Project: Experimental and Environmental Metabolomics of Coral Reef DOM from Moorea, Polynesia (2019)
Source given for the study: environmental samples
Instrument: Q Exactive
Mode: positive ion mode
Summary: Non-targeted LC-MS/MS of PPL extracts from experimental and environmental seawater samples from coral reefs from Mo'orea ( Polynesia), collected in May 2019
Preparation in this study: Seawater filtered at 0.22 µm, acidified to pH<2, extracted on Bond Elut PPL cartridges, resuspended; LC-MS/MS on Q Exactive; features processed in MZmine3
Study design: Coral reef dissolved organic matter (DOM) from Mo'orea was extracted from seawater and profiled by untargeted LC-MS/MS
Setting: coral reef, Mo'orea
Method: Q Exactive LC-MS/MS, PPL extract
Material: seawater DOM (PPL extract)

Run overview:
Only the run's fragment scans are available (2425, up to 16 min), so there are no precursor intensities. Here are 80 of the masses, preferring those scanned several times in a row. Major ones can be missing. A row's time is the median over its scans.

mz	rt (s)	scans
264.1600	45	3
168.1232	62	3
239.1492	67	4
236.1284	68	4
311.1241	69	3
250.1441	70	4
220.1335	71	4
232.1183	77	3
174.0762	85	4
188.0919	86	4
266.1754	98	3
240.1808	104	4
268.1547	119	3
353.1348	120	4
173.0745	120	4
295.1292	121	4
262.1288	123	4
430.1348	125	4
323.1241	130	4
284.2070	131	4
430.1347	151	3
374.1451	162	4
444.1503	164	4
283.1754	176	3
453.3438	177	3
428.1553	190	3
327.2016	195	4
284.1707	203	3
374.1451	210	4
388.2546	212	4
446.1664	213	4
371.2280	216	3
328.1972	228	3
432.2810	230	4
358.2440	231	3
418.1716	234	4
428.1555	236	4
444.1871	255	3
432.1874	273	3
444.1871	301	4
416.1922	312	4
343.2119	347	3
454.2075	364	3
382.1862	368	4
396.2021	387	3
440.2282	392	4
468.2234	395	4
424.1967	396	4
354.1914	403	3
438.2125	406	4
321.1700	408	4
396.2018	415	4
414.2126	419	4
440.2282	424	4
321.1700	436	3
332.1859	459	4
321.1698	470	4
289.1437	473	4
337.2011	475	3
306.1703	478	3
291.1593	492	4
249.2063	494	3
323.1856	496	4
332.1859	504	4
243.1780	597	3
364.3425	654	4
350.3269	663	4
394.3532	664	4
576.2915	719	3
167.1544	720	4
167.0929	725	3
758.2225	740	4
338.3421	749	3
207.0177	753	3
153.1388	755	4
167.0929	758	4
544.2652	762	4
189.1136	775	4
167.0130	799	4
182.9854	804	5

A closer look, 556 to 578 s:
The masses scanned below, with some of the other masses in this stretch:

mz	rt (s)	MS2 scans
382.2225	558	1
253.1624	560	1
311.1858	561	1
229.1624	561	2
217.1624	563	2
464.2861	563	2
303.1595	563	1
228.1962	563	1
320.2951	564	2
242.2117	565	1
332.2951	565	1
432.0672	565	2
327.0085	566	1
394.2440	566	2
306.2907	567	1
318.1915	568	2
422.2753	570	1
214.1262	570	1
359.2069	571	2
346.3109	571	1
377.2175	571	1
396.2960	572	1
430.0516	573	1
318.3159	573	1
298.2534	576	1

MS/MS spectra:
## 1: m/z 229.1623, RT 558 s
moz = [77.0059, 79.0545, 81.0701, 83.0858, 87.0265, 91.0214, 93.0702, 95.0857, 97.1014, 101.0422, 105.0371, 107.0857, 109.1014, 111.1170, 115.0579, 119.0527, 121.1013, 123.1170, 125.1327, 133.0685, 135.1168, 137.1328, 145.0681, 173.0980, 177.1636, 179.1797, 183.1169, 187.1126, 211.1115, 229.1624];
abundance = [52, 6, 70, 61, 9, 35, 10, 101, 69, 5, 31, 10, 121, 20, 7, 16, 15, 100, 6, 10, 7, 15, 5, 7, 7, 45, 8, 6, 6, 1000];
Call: Fragments: 123.1170 C9H15+, 109.1014 C8H13+, 97.1014 C7H13+, 95.0857 C7H11+, 83.0858 C6H11+, 81.0701 C6H9+. Ion C13H25OS+, likely [M+H]+ of C13H24OS; structure open.

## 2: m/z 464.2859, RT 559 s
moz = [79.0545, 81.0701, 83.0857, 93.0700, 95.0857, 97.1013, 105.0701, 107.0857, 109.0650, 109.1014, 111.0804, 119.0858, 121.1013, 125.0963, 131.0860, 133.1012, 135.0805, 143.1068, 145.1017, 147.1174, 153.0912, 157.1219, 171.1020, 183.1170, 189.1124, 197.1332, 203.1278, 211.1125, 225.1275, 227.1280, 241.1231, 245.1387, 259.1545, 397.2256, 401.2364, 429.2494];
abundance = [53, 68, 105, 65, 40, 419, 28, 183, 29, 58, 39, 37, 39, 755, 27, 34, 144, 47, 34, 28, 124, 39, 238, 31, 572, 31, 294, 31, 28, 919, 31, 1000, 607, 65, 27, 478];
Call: Peaks explained: 245.1387 C12H21O5+, 227.1280 C12H19O4+, 125.0963 C8H13O+. Ion C22H42NO9+, likely [M+NH4]+ of C22H38O9; structure open.
Possible structures for C22H38O9 [M+NH4]+ (probability): 0.05 COC(=O)CCCCCCCC(=O)OCC(O)COC(=O)CCCCCCCC(=O)O (in silico); 0.04 COC(=O)CCCCCCCC(=O)OC(CO)COC(=O)CCCCCCCC(=O)O (in silico); 0.04 COC(=O)CCCCCCCC(=O)OCC(CO)OC(=O)CCCCCCCC(=O)O (in silico); 0.87 something else

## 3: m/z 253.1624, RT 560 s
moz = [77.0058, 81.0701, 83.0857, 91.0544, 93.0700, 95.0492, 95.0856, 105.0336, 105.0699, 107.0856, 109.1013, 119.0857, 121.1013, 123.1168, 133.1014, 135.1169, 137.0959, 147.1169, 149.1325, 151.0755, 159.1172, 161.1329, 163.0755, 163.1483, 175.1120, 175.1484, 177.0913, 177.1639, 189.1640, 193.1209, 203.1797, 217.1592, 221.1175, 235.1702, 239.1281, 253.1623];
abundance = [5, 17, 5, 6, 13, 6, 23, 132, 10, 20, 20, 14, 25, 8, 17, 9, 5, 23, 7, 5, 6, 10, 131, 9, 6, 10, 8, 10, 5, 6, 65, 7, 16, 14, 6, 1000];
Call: Small ions: 147.1169 C11H15+, 121.1013 C9H13+, 109.1013 C8H13+, 107.0856 C8H11+, 95.0856 C7H11+.

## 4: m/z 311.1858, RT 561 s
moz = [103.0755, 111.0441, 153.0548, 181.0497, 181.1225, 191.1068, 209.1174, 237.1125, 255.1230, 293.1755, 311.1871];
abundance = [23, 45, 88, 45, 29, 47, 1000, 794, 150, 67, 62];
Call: Neutral losses: C4H8 to 255.1230. Fragments: 293.1755 C17H25O4+, 255.1230 C13H19O5+, 237.1125 C13H17O4+, 209.1174 C12H17O3+, 191.1068 C12H15O2+, 153.0548 C8H9O3+. Ion C17H27O5+, likely [M+H]+ of C17H26O5; structure open.

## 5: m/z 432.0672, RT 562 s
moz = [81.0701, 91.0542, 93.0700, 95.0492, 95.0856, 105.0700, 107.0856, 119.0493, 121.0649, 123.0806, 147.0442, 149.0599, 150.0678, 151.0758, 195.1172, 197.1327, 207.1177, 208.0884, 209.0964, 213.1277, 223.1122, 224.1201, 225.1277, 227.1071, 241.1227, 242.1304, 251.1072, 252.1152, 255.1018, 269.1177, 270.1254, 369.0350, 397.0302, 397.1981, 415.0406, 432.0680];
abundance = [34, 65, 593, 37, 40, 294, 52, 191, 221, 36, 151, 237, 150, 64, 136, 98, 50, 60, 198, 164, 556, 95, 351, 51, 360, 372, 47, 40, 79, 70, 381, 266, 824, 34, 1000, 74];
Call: Neutral losses: NH3 to 415.0406, H2O + NH3 to 397.0302. Assigned ions: 415.0406 C18H16BrN4O3+, 397.0302 C18H14BrN4O2+, 93.0700 C7H9+. Ion formula probably C18H19BrN5O3+.

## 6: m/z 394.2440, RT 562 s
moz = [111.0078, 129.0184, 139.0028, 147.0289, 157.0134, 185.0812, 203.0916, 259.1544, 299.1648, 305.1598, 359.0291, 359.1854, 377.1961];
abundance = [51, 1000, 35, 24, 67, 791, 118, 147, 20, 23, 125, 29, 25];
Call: Assigned product ions: 185.0812 C9H13O4+, 129.0184 C5H5O4+. Ion C18H36NO8+, likely [M+NH4]+ of C18H32O8; structure open.

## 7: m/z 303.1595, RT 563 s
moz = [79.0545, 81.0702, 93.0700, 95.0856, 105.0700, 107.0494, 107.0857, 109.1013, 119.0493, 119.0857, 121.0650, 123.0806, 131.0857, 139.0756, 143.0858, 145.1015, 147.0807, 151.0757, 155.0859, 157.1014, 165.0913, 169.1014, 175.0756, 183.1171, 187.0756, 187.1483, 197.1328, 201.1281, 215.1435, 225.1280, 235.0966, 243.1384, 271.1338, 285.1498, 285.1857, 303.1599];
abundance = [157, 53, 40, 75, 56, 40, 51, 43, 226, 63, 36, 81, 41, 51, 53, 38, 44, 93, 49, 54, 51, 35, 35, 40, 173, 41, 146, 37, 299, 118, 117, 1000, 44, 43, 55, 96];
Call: Peaks explained: 243.1384 C16H19O2+, 215.1435 C15H19O+. The ion is C18H23O4+.

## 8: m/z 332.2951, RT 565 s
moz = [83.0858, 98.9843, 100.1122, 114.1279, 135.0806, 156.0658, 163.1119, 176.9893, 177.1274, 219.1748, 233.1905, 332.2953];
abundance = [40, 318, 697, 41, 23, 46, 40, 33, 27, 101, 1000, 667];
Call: Assigned product ions: 233.1905 C16H25O+, 219.1748 C15H23O+, 100.1122 C6H14N+. Ion C22H38NO+, likely [M+H]+ of C22H37NO; structure open.

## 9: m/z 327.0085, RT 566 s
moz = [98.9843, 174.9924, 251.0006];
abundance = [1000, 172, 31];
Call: Ion formula probably C9H19Cl3O4P+.
Possible structures for C9H18Cl3O4P [M+H]+ (probability): 0.39 Tris(2-chloropropyl) phosphate, CC(Cl)COP(=O)(OCC(C)Cl)OCC(C)Cl; 0.17 Tris(1-chloro-2-propyl)phosphate, CC(CCl)OP(=O)(OC(C)CCl)OC(C)CCl; 0.06 bis(1-chloropropan-2-yl) 2-chloropropyl phosphate, CC(Cl)COP(=O)(OC(C)CCl)OC(C)CCl; 0.04 1-chloropropan-2-yl bis(2-chloropropyl) phosphate, CC(Cl)COP(=O)(OCC(C)Cl)OC(C)CCl; 0.04 Tris(3-chloropropyl) phosphate, O=P(OCCCCl)(OCCCCl)OCCCCl; 0.30 something else

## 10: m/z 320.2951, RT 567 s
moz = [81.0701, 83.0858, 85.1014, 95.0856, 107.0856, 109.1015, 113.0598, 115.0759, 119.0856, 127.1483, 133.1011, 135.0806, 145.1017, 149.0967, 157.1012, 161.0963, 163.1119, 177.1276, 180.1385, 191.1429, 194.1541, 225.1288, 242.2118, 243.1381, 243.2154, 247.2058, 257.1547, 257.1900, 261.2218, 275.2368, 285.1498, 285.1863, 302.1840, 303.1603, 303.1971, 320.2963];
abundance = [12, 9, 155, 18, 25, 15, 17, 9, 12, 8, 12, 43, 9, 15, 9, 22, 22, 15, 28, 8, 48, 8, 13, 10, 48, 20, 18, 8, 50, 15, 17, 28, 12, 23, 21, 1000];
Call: Neutral losses: C3H9N to 261.2218. [M]+ of C21H38NO; a weak lead is benzyl-(2-hydroxydodecyl)-dimethylazanium, CCCCCCCCCCC(O)C[N+](C)(C)Cc1ccccc1 or something close to it. This scan alone may not settle the call.

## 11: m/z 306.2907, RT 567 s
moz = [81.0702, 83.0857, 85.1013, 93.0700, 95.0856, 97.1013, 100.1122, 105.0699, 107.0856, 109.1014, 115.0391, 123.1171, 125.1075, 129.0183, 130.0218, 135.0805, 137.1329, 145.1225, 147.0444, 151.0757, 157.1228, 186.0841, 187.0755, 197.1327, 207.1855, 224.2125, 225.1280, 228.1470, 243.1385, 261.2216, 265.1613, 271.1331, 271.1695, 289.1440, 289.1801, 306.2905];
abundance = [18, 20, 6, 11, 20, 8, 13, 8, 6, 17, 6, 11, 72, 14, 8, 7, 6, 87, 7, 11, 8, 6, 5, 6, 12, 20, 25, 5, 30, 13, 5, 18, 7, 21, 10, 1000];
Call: Assigned ions: 224.2125 C13H26N3+, 125.1075 C7H13N2+. Ion formula probably C19H36N3+.

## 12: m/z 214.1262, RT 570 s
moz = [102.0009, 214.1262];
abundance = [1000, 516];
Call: Likely Octhilinone, CCCCCCCCn1sccc1=O (C11H19NOS, [M+H]+). This scan alone may not settle the call.
Possible structures for C11H19NOS [M+H]+ (probability): 0.86 Octhilinone, CCCCCCCCn1sccc1=O; 0.03 2-octoxy-1,3-thiazole, CCCCCCCCOc1nccs1; 0.11 something else

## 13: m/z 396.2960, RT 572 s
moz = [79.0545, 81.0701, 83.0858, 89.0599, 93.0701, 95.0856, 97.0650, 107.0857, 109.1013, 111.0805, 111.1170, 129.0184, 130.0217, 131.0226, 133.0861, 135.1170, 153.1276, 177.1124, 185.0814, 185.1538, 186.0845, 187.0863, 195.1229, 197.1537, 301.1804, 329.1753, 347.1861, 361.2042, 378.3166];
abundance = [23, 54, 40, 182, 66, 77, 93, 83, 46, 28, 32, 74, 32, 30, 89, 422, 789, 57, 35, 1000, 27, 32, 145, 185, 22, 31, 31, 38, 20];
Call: Peaks explained: 185.1538 C11H21O2+, 153.1276 C10H17O+. Ion C19H42NO7+, likely [M+NH4]+ of C19H38O7; structure open.

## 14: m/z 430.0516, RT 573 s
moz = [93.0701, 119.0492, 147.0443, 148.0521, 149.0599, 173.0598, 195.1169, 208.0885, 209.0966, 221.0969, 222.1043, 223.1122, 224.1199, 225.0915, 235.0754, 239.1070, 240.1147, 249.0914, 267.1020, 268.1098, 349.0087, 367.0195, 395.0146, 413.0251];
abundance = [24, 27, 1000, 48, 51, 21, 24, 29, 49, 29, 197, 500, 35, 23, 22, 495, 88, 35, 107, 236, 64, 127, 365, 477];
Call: Neutral losses: NH3 to 413.0251, H2O + NH3 to 395.0146. Tentative formulas, best first: C21H17ClNO5S+, score 0.10.

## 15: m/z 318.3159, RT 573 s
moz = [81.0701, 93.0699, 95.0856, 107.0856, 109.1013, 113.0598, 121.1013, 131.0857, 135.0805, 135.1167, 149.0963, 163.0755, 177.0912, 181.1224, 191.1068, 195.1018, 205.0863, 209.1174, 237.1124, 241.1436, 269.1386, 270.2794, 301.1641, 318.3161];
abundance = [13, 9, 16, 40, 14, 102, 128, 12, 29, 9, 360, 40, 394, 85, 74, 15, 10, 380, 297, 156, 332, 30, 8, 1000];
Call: Small ions: 121.1013 C9H13+, 113.0598 C6H9O2+, 107.0856 C8H11+.

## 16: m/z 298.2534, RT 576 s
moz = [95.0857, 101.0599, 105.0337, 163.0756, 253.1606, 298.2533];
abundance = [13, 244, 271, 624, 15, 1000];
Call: Ion formula probably C21H32N+. May be an in-source fragment. Some main peaks are unassigned, so the spectrum may be mixed.

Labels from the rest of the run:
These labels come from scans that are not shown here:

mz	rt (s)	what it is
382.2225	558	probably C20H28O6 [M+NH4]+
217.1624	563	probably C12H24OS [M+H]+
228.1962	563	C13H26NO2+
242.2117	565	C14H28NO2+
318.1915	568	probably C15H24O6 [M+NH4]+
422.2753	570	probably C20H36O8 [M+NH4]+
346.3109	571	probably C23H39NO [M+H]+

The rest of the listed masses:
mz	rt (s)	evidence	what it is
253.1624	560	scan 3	unassigned
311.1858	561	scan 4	probably C17H26O5 [M+H]+
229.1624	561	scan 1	probably C13H24OS [M+H]+
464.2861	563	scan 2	probably C22H38O9 [M+NH4]+
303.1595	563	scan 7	C18H23O4+
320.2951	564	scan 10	tentatively benzyl-(2-hydroxydodecyl)-dimethylazanium or an isomer, C21H38NO [M]+, usually a lab contaminant
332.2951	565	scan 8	probably C22H37NO [M+H]+
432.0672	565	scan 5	tentatively C18H19BrN5O3+
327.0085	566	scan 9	tentatively C9H19Cl3O4P+
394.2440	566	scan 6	probably C18H32O8 [M+NH4]+
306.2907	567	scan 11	tentatively C19H36N3+
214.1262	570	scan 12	likely Octhilinone, C11H19NOS [M+H]+, usually a lab contaminant
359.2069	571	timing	probably [M+H-H2O]+ of the molecule that gives 394.2440 (C18H32O8)
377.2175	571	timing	probably [M+H]+ of the molecule that gives 394.2440 (C18H32O8)
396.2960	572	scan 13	probably C19H38O7 [M+NH4]+
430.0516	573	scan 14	unassigned
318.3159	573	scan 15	unassigned
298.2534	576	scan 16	tentatively C21H32N+ (the spectrum may be mixed)

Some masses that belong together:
- At 566 s, 3 masses probably come from one molecule, C18H32O8: 394.2440 [M+NH4]+, 377.2175 [M+H]+ and 359.2069 [M+H-H2O]+.